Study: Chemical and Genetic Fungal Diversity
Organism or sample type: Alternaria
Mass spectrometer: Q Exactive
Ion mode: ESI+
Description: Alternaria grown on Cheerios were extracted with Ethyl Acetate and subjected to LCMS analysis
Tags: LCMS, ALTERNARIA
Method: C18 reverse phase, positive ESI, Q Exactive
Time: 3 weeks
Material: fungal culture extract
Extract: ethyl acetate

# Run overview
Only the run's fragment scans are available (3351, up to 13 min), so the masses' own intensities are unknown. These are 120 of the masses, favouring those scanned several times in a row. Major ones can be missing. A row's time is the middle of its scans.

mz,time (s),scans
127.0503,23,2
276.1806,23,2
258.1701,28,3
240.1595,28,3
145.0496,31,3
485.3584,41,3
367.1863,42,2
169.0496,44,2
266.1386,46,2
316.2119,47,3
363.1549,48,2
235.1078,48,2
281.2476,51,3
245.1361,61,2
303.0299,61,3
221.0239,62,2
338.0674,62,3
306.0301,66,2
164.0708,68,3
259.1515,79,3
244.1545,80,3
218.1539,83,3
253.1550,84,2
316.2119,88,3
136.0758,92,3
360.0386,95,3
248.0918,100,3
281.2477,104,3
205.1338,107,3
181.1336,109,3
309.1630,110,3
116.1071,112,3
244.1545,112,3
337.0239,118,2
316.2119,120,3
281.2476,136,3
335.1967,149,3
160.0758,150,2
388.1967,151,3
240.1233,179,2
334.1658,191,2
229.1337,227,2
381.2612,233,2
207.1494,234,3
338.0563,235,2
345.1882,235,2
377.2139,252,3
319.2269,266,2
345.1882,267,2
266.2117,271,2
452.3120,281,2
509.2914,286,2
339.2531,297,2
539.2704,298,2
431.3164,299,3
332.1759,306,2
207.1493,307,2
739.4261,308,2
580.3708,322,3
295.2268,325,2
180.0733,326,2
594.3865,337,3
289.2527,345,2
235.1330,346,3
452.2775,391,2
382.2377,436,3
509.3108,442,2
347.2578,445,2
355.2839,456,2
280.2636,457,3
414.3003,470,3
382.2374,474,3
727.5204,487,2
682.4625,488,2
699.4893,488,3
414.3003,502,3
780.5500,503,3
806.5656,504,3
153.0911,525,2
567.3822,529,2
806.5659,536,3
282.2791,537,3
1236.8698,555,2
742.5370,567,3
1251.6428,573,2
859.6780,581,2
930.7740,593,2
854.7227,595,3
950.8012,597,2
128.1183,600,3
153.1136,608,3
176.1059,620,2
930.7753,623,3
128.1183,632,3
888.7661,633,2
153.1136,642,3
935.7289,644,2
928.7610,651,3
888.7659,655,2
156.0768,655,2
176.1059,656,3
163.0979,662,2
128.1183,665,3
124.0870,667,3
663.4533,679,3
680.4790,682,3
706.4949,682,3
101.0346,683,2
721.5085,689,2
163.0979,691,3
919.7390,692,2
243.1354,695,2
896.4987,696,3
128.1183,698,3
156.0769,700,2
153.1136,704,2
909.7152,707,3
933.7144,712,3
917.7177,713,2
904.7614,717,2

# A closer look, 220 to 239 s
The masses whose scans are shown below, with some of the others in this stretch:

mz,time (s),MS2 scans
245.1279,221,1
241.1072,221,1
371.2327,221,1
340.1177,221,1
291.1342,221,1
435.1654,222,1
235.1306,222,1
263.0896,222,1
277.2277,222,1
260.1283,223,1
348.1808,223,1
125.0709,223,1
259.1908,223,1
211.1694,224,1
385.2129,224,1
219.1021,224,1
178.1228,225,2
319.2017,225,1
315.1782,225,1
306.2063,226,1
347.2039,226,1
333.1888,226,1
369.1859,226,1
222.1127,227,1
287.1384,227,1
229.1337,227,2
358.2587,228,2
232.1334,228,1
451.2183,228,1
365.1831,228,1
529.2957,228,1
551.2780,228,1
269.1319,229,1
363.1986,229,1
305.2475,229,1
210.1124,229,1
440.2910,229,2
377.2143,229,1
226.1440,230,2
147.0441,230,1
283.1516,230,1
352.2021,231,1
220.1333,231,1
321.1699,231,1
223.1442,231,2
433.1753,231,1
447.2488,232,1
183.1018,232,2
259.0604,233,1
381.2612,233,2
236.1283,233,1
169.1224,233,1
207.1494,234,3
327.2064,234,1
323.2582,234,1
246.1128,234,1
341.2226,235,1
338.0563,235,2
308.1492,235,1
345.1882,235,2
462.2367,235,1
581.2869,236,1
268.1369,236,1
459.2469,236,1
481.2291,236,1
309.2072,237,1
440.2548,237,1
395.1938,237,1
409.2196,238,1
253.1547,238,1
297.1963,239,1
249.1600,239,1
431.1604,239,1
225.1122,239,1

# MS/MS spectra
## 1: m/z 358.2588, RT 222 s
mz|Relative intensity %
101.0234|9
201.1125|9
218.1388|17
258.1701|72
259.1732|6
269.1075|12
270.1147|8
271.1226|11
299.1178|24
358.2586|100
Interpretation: Peaks explained: 258.1701 C13H24NO4+, 218.1388 C10H20NO4+, 201.1125 C10H17O4+, 101.0234 C4H5O3+. Ion C19H36NO5+, likely [M+H]+ of C19H35NO5; structure open. Estimated probability 0.93.
Candidates for C19H35NO5 [M+H]+, with the chance of each:
CCCCOC(=O)CCC(=O)OCCN1C(C)(C)CC(O)CC1(C)C (in silico), p=20%
CC(C)COC(=O)CCC(=O)OCCN1C(C)(C)CC(O)CC1(C)C (in silico), p=3%
not listed, p=77%

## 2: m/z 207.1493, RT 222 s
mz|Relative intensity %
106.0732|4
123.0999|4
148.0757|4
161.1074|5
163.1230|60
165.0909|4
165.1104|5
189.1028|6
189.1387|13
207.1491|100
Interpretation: Ion formula C12H19N2O+; adduct and structure open. Estimated probability 0.97.

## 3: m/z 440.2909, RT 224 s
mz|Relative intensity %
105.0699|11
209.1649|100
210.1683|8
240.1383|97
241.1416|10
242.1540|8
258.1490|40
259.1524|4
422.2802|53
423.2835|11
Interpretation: Assigned product ions: 422.2802 C26H36N3O2+, 258.1490 C16H20NO2+, 240.1383 C16H18NO+, 209.1649 C12H21N2O+. Ion C26H38N3O3+, likely [M+H]+ of C26H37N3O3; structure open. Estimated probability 0.75.

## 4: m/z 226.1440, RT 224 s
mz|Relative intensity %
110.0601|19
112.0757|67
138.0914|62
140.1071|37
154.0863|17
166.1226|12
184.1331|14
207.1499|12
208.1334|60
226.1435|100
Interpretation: Fragment formulas: 208.1334 C12H18NO2+, 154.0863 C8H12NO2+, 140.1071 C8H14NO+, 138.0914 C8H12NO+, 112.0757 C6H10NO+, 110.0601 C6H8NO+. Ion formula C12H20NO3+; adduct and structure open. Estimated probability 1.00.

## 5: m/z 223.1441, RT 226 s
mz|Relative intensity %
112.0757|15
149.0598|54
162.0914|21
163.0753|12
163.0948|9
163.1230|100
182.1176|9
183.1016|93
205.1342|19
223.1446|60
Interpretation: Neutral losses: H2O to 205.1342, C2H4O2 to 163.1230. Peaks explained: 205.1342 C12H17N2O+, 163.1230 C10H15N2+, 162.0914 C10H12NO+, 149.0598 C9H9O2+. Ion formula probably C12H19N2O2+. Estimated probability 0.76.

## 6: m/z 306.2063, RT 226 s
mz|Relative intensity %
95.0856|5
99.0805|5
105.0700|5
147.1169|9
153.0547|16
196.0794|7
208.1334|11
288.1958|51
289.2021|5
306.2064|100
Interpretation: Fragments: 288.1958 C18H26NO2+, 208.1334 C12H18NO2+, 153.0547 C8H9O3+, 147.1169 C11H15+, 99.0805 C6H11O+, 95.0856 C7H11+. Ion formula C18H28NO3+; adduct and structure open. Estimated probability 1.00.

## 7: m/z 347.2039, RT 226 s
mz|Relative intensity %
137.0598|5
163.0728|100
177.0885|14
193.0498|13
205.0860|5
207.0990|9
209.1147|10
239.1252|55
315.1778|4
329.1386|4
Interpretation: Fragment formulas: 177.0885 C7H9N6+, 163.0728 C6H7N6+, 137.0598 C8H9O2+. [M+H]+ of C13H26N6O5; best candidate, uncertain: COCNc1nc(N(COC)COC)nc(N(COC)COC)n1. Estimated probability 0.68. Likely class: Triazines.
Candidates for C13H26N6O5 [M+H]+, with the chance of each:
COCNc1nc(N(COC)COC)nc(N(COC)COC)n1, p=68%
not listed, p=32%

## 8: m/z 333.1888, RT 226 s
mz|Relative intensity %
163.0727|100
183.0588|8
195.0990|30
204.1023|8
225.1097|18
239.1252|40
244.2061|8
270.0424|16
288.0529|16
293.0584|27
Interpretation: Assigned ions: 239.1252 C9H15N6O2+, 163.0727 C6H7N6+. Ion C12H25N6O5+, likely [M+H]+ of C12H24N6O5; structure open. Estimated probability 0.89.
Candidates for C12H24N6O5 [M+H]+, with the chance of each:
COCN(COC)c1nc(NCO)nc(N(COC)COC)n1, p=47%
COCNc1nc(N(CO)COC)nc(N(COC)COC)n1, p=30%
not listed, p=23%

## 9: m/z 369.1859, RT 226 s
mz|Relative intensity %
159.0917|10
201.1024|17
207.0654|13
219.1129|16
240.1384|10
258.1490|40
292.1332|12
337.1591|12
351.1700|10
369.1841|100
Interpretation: Elutes with scan 7, and the two masses fit one molecule, C13H26N6O5, as [M+H]+ there and [M+Na]+ here. The ion is then C13H26N6NaO5+.

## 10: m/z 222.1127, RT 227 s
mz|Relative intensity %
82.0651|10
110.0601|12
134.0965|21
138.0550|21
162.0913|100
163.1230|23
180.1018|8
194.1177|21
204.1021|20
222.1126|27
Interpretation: Fragments: 194.1177 C11H16NO2+, 162.0913 C10H12NO+, 134.0965 C9H12N+. Ion formula C12H16NO3+; adduct and structure open. Estimated probability 0.98.

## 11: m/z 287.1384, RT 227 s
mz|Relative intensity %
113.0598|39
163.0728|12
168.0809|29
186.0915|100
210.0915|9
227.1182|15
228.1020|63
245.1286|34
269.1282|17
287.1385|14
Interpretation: Neutral losses: H2O to 269.1282, C2H2O to 245.1286, C2H4O2 to 227.1182. Ion formula probably C16H19N2O3+. A better scan would help confirm this. Estimated probability 0.53.
Candidates for C16H18N2O3 [M+H]+, with the chance of each:
Quinolactacin C, CCC(C)C1(O)NC(=O)c2c1n(C)c1ccccc1c2=O, p=10%
Speradine B, CN1C(=O)C2(O)c3c(cccc31)CC1C2C(=O)NC1(C)C, p=7%
Quinolactacin D1/D2, CC(C)CC1(O)NC(=O)c2c1n(C)c1ccccc1c2=O, p=5%
not listed, p=78%

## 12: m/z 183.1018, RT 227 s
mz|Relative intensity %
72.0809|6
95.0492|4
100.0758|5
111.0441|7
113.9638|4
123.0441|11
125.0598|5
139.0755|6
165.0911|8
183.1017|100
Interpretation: Neutral losses: H2O to 165.0911. Ion C10H15O3+, likely [M+H]+ of C10H14O3; structure open. Estimated probability 0.86.

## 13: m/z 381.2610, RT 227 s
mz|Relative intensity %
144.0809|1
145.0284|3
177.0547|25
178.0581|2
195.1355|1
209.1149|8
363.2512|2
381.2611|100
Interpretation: Ion formula probably C20H38NaO5+. A better scan would help confirm this.

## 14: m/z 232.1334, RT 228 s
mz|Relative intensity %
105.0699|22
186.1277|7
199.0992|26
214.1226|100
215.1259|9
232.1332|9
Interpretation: Fragments: 214.1226 C14H16NO+, 186.1277 C13H16N+, 105.0699 C8H9+. Ion formula C14H18NO2+; adduct and structure open. Estimated probability 0.99.

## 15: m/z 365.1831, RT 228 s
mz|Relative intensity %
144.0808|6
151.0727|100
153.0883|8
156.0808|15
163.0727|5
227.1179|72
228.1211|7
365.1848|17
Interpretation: Small ions: 156.0808 C11H10N+, 144.0808 C10H10N+.

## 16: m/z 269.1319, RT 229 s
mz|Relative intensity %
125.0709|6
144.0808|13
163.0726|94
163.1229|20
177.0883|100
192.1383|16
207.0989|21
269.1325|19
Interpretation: Small ions: 163.1229 C10H15N2+, 125.0709 C6H9N2O+.

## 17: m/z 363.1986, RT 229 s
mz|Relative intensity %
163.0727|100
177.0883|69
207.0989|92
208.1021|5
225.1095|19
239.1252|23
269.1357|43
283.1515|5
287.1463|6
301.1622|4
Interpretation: Assigned product ions: 301.1622 C11H21N6O4+, 287.1463 C10H19N6O4+, 283.1515 C11H19N6O3+, 269.1357 C10H17N6O3+, 177.0883 C7H9N6+, 163.0727 C6H7N6+. Ion C13H27N6O6+, likely [M+H]+ of C13H26N6O6; structure open. Estimated probability 0.94. Likely class: Organonitrogen compounds.
Candidates for C13H26N6O6 [M+H]+, with the chance of each:
COCN(CO)c1nc(N(CO)COC)nc(N(COC)COC)n1, p=46%
COCN(COC)c1nc(N(CO)CO)nc(N(COC)COC)n1, p=23%
not listed, p=31%

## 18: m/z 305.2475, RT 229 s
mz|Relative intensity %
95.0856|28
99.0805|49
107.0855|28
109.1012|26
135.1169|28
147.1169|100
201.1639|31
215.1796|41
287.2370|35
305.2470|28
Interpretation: Assigned product ions: 287.2370 C20H31O+, 215.1796 C16H23+, 147.1169 C11H15+, 99.0805 C6H11O+. Ion C20H33O2+, likely [M+H]+ of C20H32O2; structure open. Estimated probability 0.84.

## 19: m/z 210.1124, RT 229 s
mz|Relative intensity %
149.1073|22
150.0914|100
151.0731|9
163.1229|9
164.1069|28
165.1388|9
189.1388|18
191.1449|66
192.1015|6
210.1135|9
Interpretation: Neutral losses: CH2O2 to 164.1069, C2H4O2 to 150.0914. Assigned product ions: 192.1015 C11H14NO2+, 164.1069 C10H14NO+, 150.0914 C9H12NO+. Ion C11H16NO3+, likely [M+H]+ of C11H15NO3; structure open. Estimated probability 0.82.

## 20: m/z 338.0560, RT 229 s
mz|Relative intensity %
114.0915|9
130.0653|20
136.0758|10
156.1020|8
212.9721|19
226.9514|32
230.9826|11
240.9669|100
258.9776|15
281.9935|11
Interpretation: Reads as inorganic or metal-containing ion. Estimated probability 0.80.

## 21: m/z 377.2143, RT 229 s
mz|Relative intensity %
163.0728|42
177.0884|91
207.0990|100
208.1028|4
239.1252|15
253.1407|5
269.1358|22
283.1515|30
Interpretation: Peaks explained: 207.0990 C8H11N6O+, 177.0884 C7H9N6+, 163.0728 C6H7N6+. C14H28N6O6, [M+H]+, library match (level 2). SMILES COCN(CO)c1nc(N(COC)COC)nc(N(COC)COC)n1

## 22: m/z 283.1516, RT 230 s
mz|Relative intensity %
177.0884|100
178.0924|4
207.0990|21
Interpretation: Ion formula probably C11H19N6O3+. May be an in-source fragment. Estimated probability 0.73.

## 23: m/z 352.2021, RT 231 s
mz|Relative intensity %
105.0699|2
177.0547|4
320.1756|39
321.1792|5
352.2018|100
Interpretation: Neutral losses: CH4O to 320.1756. Ion formula probably C21H26N3O2+. Estimated probability 0.58.

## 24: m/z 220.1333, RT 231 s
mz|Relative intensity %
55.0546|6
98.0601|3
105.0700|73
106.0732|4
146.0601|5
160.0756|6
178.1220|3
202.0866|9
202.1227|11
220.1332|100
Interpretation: Peaks explained: 202.1227 C13H16NO+, 105.0700 C8H9+. Ion C13H18NO2+, likely [M+H]+ of C13H17NO2; structure open. Estimated probability 0.85.

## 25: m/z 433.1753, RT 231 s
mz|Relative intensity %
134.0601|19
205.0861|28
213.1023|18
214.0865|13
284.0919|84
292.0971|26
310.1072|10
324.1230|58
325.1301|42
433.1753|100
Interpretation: Peaks explained: 324.1230 C19H18NO4+, 284.0919 C16H14NO4+. Ion formula probably C25H25N2O5+. Estimated probability 0.59.

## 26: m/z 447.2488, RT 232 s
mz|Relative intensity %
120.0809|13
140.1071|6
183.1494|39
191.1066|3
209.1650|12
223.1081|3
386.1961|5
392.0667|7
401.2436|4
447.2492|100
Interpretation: Peaks explained: 209.1650 C12H21N2O+, 183.1494 C10H19N2O+, 140.1071 C8H14NO+, 120.0809 C8H10N+. Ion formula probably C24H35N2O6+. Estimated probability 0.80.

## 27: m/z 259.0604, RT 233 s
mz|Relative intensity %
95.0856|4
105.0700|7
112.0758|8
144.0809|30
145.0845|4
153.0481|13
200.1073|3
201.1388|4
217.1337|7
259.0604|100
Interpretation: Ion formula probably C14H11O5+. A better scan would help confirm this.

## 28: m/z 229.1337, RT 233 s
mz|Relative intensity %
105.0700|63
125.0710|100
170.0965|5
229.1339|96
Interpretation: Assigned ions: 170.0965 C12H12N+, 125.0710 C6H9N2O+, 105.0700 C8H9+. Ion C14H17N2O+, likely [M+H]+ of C14H16N2O; structure open. Estimated probability 0.88.

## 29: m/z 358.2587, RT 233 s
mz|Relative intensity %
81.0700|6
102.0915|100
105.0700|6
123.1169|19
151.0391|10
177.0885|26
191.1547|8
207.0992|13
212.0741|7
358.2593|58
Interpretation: Assigned ions: 151.0391 C8H7O3+, 123.1169 C9H15+, 105.0700 C8H9+, 102.0915 C5H12NO+, 81.0700 C6H9+. Ion formula probably C19H36NO5+. Estimated probability 0.61.
Candidates for C19H35NO5 [M+H]+, with the chance of each:
CCCCOC(=O)CCC(=O)OC1CC(C)(C)N(CCO)C(C)(C)C1 (in silico), p=12%
not listed, p=88%

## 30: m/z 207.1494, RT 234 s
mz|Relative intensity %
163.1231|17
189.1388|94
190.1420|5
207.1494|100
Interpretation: Peaks explained: 189.1388 C12H17N2+, 163.1231 C10H15N2+. Ion C12H19N2O+, likely [M+H]+ of C12H18N2O; structure open. Estimated probability 0.75.

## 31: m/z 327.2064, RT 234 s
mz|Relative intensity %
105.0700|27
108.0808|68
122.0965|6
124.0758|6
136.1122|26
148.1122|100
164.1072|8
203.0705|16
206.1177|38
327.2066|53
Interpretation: Fragments: 206.1177 C12H16NO2+, 148.1122 C10H14N+, 108.0808 C7H10N+, 105.0700 C8H9+. Ion formula probably C20H27N2O2+. Estimated probability 0.63.

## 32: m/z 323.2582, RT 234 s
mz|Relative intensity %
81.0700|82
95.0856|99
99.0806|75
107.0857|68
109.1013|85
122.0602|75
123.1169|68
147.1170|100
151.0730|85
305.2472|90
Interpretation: Peaks explained: 305.2472 C20H33O2+, 147.1170 C11H15+, 95.0856 C7H11+. Ion C20H35O3+, likely [M+H]+ of C20H34O3; structure open. Estimated probability 0.84.

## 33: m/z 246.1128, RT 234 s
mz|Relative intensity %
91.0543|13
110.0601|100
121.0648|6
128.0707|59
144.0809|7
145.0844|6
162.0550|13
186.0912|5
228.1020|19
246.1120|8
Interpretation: Assigned ions: 228.1020 C14H14NO2+, 162.0550 C9H8NO2+, 144.0809 C10H10N+, 128.0707 C6H10NO2+, 110.0601 C6H8NO+, 91.0543 C7H7+. Ion formula C14H16NO3+; adduct and structure open. Estimated probability 1.00.

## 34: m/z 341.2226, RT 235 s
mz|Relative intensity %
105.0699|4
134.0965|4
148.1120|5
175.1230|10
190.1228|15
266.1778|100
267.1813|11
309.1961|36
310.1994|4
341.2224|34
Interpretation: Neutral losses: CH4O to 309.1961. Assigned product ions: 309.1961 C20H25N2O+, 190.1228 C12H16NO+. Ion C21H29N2O2+, likely [M+H]+ of C21H28N2O2; structure open. Estimated probability 0.84.

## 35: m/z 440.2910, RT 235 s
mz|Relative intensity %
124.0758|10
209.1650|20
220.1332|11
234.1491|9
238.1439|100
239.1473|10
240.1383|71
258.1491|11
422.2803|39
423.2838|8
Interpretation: Peaks explained: 422.2803 C26H36N3O2+, 258.1491 C16H20NO2+, 240.1383 C16H18NO+, 238.1439 C13H20NO3+, 220.1332 C13H18NO2+, 209.1650 C12H21N2O+. Ion C26H38N3O3+, likely [M+H]+ of C26H37N3O3; structure open. Estimated probability 0.80.

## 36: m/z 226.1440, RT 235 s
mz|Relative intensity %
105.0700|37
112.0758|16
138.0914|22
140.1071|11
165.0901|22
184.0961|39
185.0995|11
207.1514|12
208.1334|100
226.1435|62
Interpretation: Neutral losses: H2O to 208.1334, C3H6 to 184.0961. Fragment formulas: 208.1334 C12H18NO2+, 184.0961 C9H14NO3+, 140.1071 C8H14NO+, 138.0914 C8H12NO+, 112.0758 C6H10NO+, 105.0700 C8H9+. Ion C12H20NO3+, likely [M+H]+ of C12H19NO3; structure open. Estimated probability 0.84.

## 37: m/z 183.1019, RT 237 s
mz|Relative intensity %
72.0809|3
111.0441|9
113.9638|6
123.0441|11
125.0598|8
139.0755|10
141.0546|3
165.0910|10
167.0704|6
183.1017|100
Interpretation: Peaks explained: 167.0704 C9H11O3+, 165.0910 C10H13O2+, 139.0755 C8H11O2+, 125.0598 C7H9O2+, 123.0441 C7H7O2+, 111.0441 C6H7O2+. Ion formula C10H15O3+; adduct and structure open. Estimated probability 1.00.

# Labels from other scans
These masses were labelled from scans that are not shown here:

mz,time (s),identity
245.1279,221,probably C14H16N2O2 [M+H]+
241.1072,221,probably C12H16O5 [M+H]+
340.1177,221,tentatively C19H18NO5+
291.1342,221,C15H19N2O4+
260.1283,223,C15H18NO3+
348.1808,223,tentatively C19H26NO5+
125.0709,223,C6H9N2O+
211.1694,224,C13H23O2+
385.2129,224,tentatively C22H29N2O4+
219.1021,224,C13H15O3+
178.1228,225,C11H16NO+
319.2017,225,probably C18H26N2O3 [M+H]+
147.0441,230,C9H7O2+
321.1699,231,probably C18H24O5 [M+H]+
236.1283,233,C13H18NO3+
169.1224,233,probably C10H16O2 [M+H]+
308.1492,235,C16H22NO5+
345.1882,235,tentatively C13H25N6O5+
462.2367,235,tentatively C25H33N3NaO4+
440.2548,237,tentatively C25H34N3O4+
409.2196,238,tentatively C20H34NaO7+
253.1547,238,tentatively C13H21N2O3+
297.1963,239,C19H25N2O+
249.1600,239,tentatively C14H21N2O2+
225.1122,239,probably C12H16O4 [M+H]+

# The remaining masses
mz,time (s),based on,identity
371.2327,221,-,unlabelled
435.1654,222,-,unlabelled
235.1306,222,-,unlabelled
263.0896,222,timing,probably [M+Na]+ of the molecule that gives 241.1072 (C12H16O5)
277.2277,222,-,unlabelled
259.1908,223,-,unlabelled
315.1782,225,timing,probably [M+H-H2O]+ of the molecule that gives 333.1888 (C12H24N6O5)
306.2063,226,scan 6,C18H28NO3+
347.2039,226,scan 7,"tentatively COCNc1nc(N(COC)COC)nc(N(COC)COC)n1, C13H26N6O5 [M+H]+, usually a lab contaminant"
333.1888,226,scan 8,probably C12H24N6O5 [M+H]+
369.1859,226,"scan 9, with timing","probably [M+Na]+ of the molecule that gives 347.2039 (tentatively COCNc1nc(N(COC)COC)nc(N(COC)COC)n1), usually a lab contaminant"
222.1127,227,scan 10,C12H16NO3+
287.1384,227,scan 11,tentatively C16H19N2O3+
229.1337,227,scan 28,probably C14H16N2O [M+H]+
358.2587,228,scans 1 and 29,probably C19H35NO5 [M+H]+
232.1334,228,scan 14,C14H18NO2+
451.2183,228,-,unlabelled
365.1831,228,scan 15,unlabelled
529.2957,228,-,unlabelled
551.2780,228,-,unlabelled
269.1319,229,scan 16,unlabelled
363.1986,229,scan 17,probably C13H26N6O6 [M+H]+
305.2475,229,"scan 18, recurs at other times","probably C20H32O2 [M+H]+ (perhaps background, or a peak's tail)"
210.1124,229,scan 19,probably C11H15NO3 [M+H]+
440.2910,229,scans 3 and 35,probably C26H37N3O3 [M+H]+
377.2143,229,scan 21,"putatively COCN(CO)c1nc(N(COC)COC)nc(N(COC)COC)n1, C14H28N6O6 [M+H]+, usually a lab contaminant"
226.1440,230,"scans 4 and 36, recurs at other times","probably C12H19NO3 [M+H]+ (perhaps background, or a peak's tail)"
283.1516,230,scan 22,tentatively C11H19N6O3+
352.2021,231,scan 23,tentatively C21H26N3O2+
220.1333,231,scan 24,probably C13H17NO2 [M+H]+
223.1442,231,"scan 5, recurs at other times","tentatively C12H19N2O2+ (perhaps background, or a peak's tail)"
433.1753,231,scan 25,tentatively C25H25N2O5+
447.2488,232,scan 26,tentatively C24H35N2O6+
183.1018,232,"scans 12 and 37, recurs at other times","probably C10H14O3 [M+H]+ (perhaps background, or a peak's tail)"
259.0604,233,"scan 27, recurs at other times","tentatively C14H11O5+ (perhaps background, or a peak's tail)"
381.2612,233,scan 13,tentatively C20H38NaO5+
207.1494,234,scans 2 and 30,probably C12H18N2O [M+H]+
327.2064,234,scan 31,tentatively C20H27N2O2+
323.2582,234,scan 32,probably C20H34O3 [M+H]+
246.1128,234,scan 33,C14H16NO3+
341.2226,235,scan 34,probably C21H28N2O2 [M+H]+
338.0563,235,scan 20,probably an inorganic or metal-containing ion
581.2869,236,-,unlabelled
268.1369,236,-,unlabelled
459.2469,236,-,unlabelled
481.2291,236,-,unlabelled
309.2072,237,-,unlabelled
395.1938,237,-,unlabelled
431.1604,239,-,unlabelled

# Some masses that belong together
- At 221 s, 2 masses probably come from one molecule, C12H16O5: 241.1072 [M+H]+ and 263.0896 [M+Na]+.
- At 226 s, 2 masses probably come from one molecule, tentatively COCNc1nc(N(COC)COC)nc(N(COC)COC)n1 (C13H26N6O5), usually a lab contaminant: 347.2039 [M+H]+ and 369.1859 [M+Na]+.
- At 226 s, 2 masses probably come from one molecule, C12H24N6O5: 333.1888 [M+H]+ and 315.1782 [M+H-H2O]+.